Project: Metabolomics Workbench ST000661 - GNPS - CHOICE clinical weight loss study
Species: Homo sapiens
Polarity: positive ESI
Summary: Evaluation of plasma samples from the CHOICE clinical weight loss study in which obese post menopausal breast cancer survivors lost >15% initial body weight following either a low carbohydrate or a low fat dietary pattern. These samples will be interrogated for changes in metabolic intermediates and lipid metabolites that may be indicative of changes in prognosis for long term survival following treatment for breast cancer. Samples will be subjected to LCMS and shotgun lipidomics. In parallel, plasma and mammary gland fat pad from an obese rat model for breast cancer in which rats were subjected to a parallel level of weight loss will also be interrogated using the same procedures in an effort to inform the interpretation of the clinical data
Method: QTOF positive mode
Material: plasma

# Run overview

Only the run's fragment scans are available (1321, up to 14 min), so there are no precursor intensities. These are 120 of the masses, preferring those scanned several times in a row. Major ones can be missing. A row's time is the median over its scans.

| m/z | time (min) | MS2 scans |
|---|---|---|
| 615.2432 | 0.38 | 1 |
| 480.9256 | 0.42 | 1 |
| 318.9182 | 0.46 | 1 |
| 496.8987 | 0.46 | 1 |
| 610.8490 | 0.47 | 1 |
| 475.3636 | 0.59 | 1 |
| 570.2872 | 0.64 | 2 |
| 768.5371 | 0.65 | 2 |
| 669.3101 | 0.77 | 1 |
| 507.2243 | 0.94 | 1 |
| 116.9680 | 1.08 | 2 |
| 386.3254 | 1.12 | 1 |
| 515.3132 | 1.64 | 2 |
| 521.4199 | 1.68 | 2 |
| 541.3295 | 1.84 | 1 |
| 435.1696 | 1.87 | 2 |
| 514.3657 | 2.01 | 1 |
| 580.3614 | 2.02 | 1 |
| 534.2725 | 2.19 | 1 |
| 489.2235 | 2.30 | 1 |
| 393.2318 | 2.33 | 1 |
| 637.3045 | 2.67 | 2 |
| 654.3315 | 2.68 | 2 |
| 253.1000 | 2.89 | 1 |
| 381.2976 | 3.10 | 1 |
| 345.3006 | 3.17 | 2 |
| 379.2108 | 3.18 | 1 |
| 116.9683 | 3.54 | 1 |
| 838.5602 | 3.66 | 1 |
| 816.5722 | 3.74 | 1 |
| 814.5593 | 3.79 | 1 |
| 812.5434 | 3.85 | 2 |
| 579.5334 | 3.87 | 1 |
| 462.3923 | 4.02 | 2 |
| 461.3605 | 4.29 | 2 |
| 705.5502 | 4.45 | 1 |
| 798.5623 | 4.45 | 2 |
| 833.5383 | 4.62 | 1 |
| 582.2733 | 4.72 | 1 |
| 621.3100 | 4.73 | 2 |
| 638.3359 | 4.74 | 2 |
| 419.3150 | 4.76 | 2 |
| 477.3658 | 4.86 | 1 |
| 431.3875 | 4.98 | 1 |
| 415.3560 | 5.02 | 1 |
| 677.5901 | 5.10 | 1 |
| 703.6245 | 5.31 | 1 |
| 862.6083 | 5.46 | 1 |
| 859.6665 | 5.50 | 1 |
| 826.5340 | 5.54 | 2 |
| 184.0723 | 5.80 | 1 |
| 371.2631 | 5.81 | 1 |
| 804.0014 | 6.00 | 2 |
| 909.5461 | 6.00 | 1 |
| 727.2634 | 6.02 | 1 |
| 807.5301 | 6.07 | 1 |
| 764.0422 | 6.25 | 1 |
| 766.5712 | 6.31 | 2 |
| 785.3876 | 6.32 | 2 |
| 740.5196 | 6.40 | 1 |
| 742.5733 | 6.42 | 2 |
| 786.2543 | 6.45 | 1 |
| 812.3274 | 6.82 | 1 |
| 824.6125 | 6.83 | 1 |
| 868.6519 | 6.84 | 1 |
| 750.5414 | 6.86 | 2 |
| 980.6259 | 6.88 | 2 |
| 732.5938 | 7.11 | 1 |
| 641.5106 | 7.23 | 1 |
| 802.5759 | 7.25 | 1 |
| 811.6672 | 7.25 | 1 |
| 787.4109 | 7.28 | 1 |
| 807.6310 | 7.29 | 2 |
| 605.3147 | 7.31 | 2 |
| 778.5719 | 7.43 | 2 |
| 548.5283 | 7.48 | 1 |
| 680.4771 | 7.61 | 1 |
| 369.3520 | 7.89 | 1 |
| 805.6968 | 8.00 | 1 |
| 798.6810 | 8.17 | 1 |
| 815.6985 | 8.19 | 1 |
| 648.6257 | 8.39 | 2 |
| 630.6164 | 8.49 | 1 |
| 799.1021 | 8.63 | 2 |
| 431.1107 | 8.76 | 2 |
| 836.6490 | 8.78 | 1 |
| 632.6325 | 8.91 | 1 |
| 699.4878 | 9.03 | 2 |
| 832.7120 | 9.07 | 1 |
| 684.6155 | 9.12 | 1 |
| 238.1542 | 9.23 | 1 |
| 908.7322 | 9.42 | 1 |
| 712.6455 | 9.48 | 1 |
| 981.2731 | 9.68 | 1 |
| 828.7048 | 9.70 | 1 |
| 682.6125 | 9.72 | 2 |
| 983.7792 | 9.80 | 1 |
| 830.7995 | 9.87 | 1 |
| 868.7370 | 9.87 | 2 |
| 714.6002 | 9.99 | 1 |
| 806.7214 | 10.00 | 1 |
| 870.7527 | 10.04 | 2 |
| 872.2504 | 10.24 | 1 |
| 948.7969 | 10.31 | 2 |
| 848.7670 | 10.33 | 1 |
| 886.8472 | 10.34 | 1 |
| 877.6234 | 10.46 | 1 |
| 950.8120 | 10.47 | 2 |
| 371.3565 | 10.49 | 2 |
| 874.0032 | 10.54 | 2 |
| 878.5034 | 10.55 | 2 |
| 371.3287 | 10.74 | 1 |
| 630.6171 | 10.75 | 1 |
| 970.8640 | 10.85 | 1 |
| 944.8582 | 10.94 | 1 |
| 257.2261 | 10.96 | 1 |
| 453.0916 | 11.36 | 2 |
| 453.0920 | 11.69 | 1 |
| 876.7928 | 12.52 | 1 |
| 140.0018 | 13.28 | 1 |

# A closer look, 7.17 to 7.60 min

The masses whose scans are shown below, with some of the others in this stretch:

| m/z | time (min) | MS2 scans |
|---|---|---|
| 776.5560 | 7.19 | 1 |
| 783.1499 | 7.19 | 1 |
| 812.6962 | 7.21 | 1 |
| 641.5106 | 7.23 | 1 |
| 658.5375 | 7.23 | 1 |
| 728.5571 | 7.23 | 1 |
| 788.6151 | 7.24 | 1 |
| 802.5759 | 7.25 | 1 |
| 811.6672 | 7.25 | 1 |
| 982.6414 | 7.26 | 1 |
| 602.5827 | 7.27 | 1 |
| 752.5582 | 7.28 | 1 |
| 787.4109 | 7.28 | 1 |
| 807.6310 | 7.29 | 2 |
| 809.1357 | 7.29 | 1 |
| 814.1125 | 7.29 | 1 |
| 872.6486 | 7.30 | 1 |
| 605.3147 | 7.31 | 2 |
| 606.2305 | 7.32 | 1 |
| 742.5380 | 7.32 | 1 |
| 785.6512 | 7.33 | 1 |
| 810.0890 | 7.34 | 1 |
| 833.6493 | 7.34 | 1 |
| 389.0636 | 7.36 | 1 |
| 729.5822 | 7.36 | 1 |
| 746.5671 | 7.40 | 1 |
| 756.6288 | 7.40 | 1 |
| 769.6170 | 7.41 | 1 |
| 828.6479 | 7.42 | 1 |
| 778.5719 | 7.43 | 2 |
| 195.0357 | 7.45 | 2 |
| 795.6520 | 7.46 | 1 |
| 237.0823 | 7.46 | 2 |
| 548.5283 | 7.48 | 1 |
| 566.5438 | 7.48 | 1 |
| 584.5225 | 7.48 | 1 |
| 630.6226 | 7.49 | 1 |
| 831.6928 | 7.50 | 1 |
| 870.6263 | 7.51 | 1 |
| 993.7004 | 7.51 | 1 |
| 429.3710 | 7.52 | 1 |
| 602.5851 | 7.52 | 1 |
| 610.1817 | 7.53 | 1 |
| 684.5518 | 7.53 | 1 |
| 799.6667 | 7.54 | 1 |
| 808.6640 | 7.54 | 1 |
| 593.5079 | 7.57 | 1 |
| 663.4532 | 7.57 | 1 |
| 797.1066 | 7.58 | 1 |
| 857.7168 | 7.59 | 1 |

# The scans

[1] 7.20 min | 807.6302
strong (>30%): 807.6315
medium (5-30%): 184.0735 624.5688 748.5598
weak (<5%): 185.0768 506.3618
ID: Lipid SM 40:2;O2 (C45H89N2O6P, [M+Na]+); chains and positions are not fixed. Estimated probability 0.99.
Peak assignments:
  m/z 807.6315 C45H89N2NaO6P+ precursor
  m/z 748.5598 C42H80NNaO6P+ (loss of C3H9N)

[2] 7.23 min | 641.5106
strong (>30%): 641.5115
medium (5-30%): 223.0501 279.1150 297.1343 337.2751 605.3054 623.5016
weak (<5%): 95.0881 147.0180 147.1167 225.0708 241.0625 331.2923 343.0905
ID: Likely formula C41H68O5 ([M+H]+, ion C41H69O5+).

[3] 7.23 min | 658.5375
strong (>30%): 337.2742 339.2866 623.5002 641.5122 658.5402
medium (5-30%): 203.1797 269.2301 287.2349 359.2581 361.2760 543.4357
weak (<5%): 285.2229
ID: Elutes with scan 2, and together they fit one molecule, C41H68O5, as [M+H]+ there and [M+NH4]+ here. Lipid: DG 38:6 (C41H68O5, [M+NH4]+).
Peak assignments:
  m/z 658.5402 C41H72NO5+ precursor
  m/z 641.5122 C41H69O5+ (loss of NH3)
  m/z 623.5002 C41H67O4+ (loss of H2O + NH3)
  m/z 361.2760 C23H37O3+
  m/z 359.2581 C23H35O3+
  m/z 337.2742 C21H37O3+
  m/z 285.2229 C20H29O+
  m/z 203.1797 C15H23+

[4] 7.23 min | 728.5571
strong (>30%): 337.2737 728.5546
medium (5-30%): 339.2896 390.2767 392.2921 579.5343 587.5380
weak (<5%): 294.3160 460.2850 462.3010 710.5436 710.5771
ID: Lipid PE O-36:3 (C41H78NO7P, [M+H]+); chains and positions are not fixed. Estimated probability 0.95.
Peak assignments:
  m/z 728.5546 C41H79NO7P+ precursor
  m/z 587.5380 C39H71O3+
  m/z 579.5343 C37H71O4+
  m/z 462.3010 C23H45NO6P+
  m/z 460.2850 C23H43NO6P+
  m/z 392.2921 C20H43NO4P+
  m/z 390.2767 C20H41NO4P+
  m/z 339.2896 C21H39O3+
  m/z 337.2737 C21H37O3+
  m/z 294.3160 C20H40N+

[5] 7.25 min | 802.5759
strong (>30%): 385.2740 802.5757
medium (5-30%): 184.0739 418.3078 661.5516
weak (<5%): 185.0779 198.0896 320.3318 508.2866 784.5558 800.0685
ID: The ion is C47H81NO7P+. Estimated probability 0.99. Likely class: Glycerophospholipids.
Peak assignments:
  m/z 802.5757 C47H81NO7P+ precursor
  m/z 508.2866 C27H43NO6P+
  m/z 418.3078 C22H45NO4P+
  m/z 320.3318 C22H42N+
  m/z 198.0896 C6H17NO4P+
  m/z 184.0739 C5H15NO4P+

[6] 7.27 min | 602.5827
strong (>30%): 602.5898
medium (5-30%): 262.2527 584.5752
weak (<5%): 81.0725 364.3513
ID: The ion is best explained as C40H76NO2+.
Peak assignments:
  m/z 602.5898 C40H76NO2+ precursor
  m/z 584.5752 C40H74NO+ (loss of H2O)
  m/z 262.2527 C18H32N+

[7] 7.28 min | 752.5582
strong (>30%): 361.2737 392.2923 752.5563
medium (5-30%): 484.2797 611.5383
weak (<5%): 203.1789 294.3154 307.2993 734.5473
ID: Lipid PE O-38:5 (C43H78NO7P, [M+H]+); chains and positions are not fixed. Estimated probability 0.99.
Peak assignments:
  m/z 752.5563 C43H79NO7P+ precursor
  m/z 734.5473 C43H77NO6P+ (loss of H2O)
  m/z 611.5383 C41H71O3+
  m/z 484.2797 C25H43NO6P+
  m/z 392.2923 C20H43NO4P+
  m/z 361.2737 C23H37O3+
  m/z 307.2993 C21H39O+
  m/z 294.3154 C20H40N+
  m/z 203.1789 C15H23+

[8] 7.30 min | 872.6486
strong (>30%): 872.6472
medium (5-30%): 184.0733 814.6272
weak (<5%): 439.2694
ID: Likely formula C52H90NO7P ([M+H]+, ion C52H91NO7P+). A better scan would help confirm this. Estimated probability 0.72.
Peak assignments:
  m/z 872.6472 C52H91NO7P+ precursor
  m/z 814.6272 C50H87O6P+•
  m/z 184.0733 C5H15NO4P+

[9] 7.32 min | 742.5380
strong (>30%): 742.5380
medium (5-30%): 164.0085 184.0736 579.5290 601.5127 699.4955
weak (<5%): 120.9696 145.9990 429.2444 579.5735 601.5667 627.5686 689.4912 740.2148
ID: Tentative composition C39H78NNaO8P+. Estimated probability 0.87. Likely class: Glycerophospholipids.
Peak assignments:
  m/z 742.5380 C39H78NNaO8P+ precursor
  m/z 699.4955 C37H73NaO8P+ (loss of C2H5N)
  m/z 601.5667 C37H78O3P+
  m/z 579.5735 C38H75O3+
  m/z 164.0085 C2H8NNaO4P+
  m/z 145.9990 C2H6NNaO3P+
  m/z 120.9696 C2H2O4P+

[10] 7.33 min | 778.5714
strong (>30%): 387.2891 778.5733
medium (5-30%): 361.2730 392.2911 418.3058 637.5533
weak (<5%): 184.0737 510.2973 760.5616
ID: Tentatively the lipid PE O-40:6 (C45H80NO7P, [M+H]+). Estimated probability 0.55.
Peak assignments:
  m/z 778.5733 C45H81NO7P+ precursor
  m/z 760.5616 C45H79NO6P+ (loss of H2O)
  m/z 510.2973 C27H45NO6P+
  m/z 418.3058 C22H45NO4P+
  m/z 392.2911 C20H43NO4P+
  m/z 387.2891 C25H39O3+
  m/z 361.2730 C23H37O3+
  m/z 184.0737 C5H15NO4P+

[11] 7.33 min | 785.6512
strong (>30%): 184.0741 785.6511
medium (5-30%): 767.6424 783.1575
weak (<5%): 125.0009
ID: Appears at about the same time as scan 1, and the two masses fit one molecule, C45H89N2O6P, as [M+Na]+ there and [M+H]+ here. sphingomyelin; SM 40:2;O2; C45H89N2O6P; [M+H]+.
Peak assignments:
  m/z 785.6511 C45H90N2O6P+ precursor
  m/z 767.6424 C45H88N2O5P+ (loss of H2O)
  m/z 184.0741 C5H15NO4P+
  m/z 125.0009 C2H6O4P+

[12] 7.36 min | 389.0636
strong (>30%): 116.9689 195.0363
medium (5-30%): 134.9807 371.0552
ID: The ion at 195.0363 would be the monomer if this is a proton-bound dimer. Losses from the precursor: H2O to 371.0552.

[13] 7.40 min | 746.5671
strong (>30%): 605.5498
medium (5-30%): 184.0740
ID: The ion is C41H81NO8P+. Estimated probability 1.00. Likely class: Glycerophospholipids.
Peak assignments:
  m/z 605.5498 C39H73O4+
  m/z 184.0740 C5H15NO4P+

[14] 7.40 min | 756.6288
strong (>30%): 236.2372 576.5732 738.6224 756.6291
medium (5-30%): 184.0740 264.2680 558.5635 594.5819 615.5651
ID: Likely formula C44H85NO8 ([M+H]+, ion C44H86NO8+). Estimated probability 0.99. Likely class: Sphingolipids.
Peak assignments:
  m/z 756.6291 C44H86NO8+ precursor
  m/z 738.6224 C44H84NO7+ (loss of H2O)
  m/z 594.5819 C38H76NO3+
  m/z 576.5732 C38H74NO2+
  m/z 558.5635 C38H72NO+
  m/z 264.2680 C18H34N+
  m/z 236.2372 C16H30N+

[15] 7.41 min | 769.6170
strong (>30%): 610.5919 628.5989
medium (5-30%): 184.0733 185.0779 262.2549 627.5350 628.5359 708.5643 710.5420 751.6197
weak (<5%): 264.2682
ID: The ion is C44H86N2O6P+. Estimated probability 0.97. Likely class: Organic phosphoric acids and derivatives.
Peak assignments:
  m/z 610.5919 C42H76NO+
  m/z 264.2682 C18H34N+
  m/z 262.2549 C18H32N+
  m/z 184.0733 C5H15NO4P+

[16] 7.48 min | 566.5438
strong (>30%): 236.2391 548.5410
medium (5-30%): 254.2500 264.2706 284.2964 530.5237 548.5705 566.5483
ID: Tentatively the lipid Cer 36:1;O2 (C36H71NO3, [M+H]+). Estimated probability 0.61.
Peak assignments:
  m/z 566.5483 C36H72NO3+ precursor
  m/z 548.5410 C36H70NO2+ (loss of H2O)
  m/z 284.2964 C18H38NO+
  m/z 264.2706 C18H34N+
  m/z 254.2500 C16H32NO+
  m/z 236.2391 C16H30N+

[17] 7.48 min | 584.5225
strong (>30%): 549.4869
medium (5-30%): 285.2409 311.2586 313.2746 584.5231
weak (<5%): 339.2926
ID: Level 3: DG 32:1 | C35H66O5 | [M+NH4]+. Sum composition; the individual chains are not resolved.
Peak assignments:
  m/z 584.5231 C35H70NO5+ precursor
  m/z 549.4869 C35H65O4+ (loss of H2O + NH3)
  m/z 313.2746 C19H37O3+
  m/z 311.2586 C19H35O3+
  m/z 285.2409 C17H33O3+

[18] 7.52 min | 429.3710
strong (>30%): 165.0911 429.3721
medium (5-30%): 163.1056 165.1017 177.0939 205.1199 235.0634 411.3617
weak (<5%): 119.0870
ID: Tentative composition C29H49O2+. Estimated probability 0.88.
Peak assignments:
  m/z 429.3721 C29H49O2+ precursor
  m/z 411.3617 C29H47O+ (loss of H2O)
  m/z 165.0911 C10H13O2+

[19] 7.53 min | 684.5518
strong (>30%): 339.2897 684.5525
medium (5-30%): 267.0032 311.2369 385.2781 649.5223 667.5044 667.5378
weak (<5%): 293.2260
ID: DG 18:1_22:6, C43H70O5, [M+NH4]+; diacylglycerol by its class-specific fragments.
Peak assignments:
  m/z 684.5525 C43H74NO5+ precursor
  m/z 649.5223 C43H69O4+ (loss of H2O + NH3)
  m/z 339.2897 C21H39O3+
  m/z 311.2369 C22H31O+
  m/z 293.2260 C22H29+

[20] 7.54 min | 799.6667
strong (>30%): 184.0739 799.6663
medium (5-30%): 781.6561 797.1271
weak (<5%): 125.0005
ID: [M+H]+ of SM 41:2;O2, C46H91N2O6P (rule-based lipid annotation).
Peak assignments:
  m/z 799.6663 C46H92N2O6P+ precursor
  m/z 781.6561 C46H90N2O5P+ (loss of H2O)
  m/z 184.0739 C5H15NO4P+
  m/z 125.0005 C2H6O4P+

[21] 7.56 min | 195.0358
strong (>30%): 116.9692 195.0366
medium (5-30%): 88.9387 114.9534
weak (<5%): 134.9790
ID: Likely inorganic or metal-containing ion. Estimated probability 0.80.

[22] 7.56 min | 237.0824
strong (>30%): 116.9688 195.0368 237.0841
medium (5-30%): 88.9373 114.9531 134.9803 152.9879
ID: Likely inorganic or metal-containing ion. Estimated probability 0.93.

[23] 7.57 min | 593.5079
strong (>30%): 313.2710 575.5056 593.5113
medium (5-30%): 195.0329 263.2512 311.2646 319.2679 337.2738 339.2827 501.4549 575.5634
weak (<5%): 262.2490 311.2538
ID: Tentative composition C37H69O5+. A better scan would help confirm this.

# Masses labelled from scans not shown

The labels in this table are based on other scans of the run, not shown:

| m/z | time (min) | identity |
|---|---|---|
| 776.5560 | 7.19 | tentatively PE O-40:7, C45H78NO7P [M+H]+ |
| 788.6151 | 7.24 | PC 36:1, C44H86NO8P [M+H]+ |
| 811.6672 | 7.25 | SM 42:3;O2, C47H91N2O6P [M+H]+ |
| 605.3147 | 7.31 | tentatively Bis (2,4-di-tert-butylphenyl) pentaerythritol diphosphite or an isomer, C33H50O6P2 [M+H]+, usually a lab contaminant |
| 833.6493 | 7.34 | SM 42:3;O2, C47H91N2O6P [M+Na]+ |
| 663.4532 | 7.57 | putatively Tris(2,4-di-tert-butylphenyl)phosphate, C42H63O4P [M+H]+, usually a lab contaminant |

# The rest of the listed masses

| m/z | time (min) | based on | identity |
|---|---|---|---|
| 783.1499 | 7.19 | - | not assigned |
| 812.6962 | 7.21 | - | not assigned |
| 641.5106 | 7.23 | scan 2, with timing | probably [M+H]+ of the molecule that gives 658.5375 (DG 38:6) |
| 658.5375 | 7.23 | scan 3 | DG 38:6, C41H68O5 [M+NH4]+ |
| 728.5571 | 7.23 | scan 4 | PE O-36:3, C41H78NO7P [M+H]+ |
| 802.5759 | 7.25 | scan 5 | C47H81NO7P+ |
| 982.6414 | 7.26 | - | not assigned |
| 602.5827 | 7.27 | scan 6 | C40H76NO2+ |
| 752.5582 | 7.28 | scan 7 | PE O-38:5, C43H78NO7P [M+H]+ |
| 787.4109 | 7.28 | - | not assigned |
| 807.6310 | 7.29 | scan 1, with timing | probably [M+Na]+ of the molecule that gives 785.6512 (SM 40:2;O2) |
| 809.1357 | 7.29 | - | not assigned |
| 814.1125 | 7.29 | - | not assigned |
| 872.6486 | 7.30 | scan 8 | probably C52H90NO7P [M+H]+ |
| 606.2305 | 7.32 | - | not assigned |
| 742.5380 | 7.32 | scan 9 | tentatively C39H78NNaO8P+ |
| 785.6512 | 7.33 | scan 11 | SM 40:2;O2, C45H89N2O6P [M+H]+ |
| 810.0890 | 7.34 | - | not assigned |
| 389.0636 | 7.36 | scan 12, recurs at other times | not assigned (perhaps background, or a peak's tail) |
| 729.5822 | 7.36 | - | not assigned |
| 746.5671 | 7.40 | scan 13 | C41H81NO8P+ |
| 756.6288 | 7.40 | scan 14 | probably C44H85NO8 [M+H]+ |
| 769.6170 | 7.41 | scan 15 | C44H86N2O6P+ |
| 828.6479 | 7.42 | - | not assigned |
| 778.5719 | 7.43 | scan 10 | tentatively PE O-40:6, C45H80NO7P [M+H]+ |
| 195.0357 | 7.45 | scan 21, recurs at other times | probably an inorganic or metal-containing ion (perhaps background, or a peak's tail) |
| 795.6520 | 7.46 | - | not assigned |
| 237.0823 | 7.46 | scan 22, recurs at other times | probably an inorganic or metal-containing ion (perhaps background, or a peak's tail) |
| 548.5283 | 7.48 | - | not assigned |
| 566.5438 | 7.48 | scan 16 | tentatively Cer 36:1;O2, C36H71NO3 [M+H]+ |
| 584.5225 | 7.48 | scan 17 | DG 32:1, C35H66O5 [M+NH4]+ |
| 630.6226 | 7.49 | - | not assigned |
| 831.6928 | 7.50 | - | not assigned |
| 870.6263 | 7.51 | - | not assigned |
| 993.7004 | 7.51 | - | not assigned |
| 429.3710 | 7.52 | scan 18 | tentatively C29H49O2+ |
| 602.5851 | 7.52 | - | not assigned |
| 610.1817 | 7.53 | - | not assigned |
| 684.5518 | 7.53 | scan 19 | DG 18:1_22:6, C43H70O5 [M+NH4]+ |
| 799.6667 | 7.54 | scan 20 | SM 41:2;O2, C46H91N2O6P [M+H]+ |
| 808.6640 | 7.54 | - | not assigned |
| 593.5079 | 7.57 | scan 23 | tentatively C37H69O5+ |
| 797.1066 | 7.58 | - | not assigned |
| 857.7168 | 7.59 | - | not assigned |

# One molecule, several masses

- At 7.23 min, 2 masses probably come from one molecule, DG 38:6 (C41H68O5): 658.5375 [M+NH4]+ and 641.5106 [M+H]+.
- At 7.33 min, 2 masses probably come from one molecule, SM 40:2;O2 (C45H89N2O6P): 785.6512 [M+H]+ and 807.6310 [M+Na]+.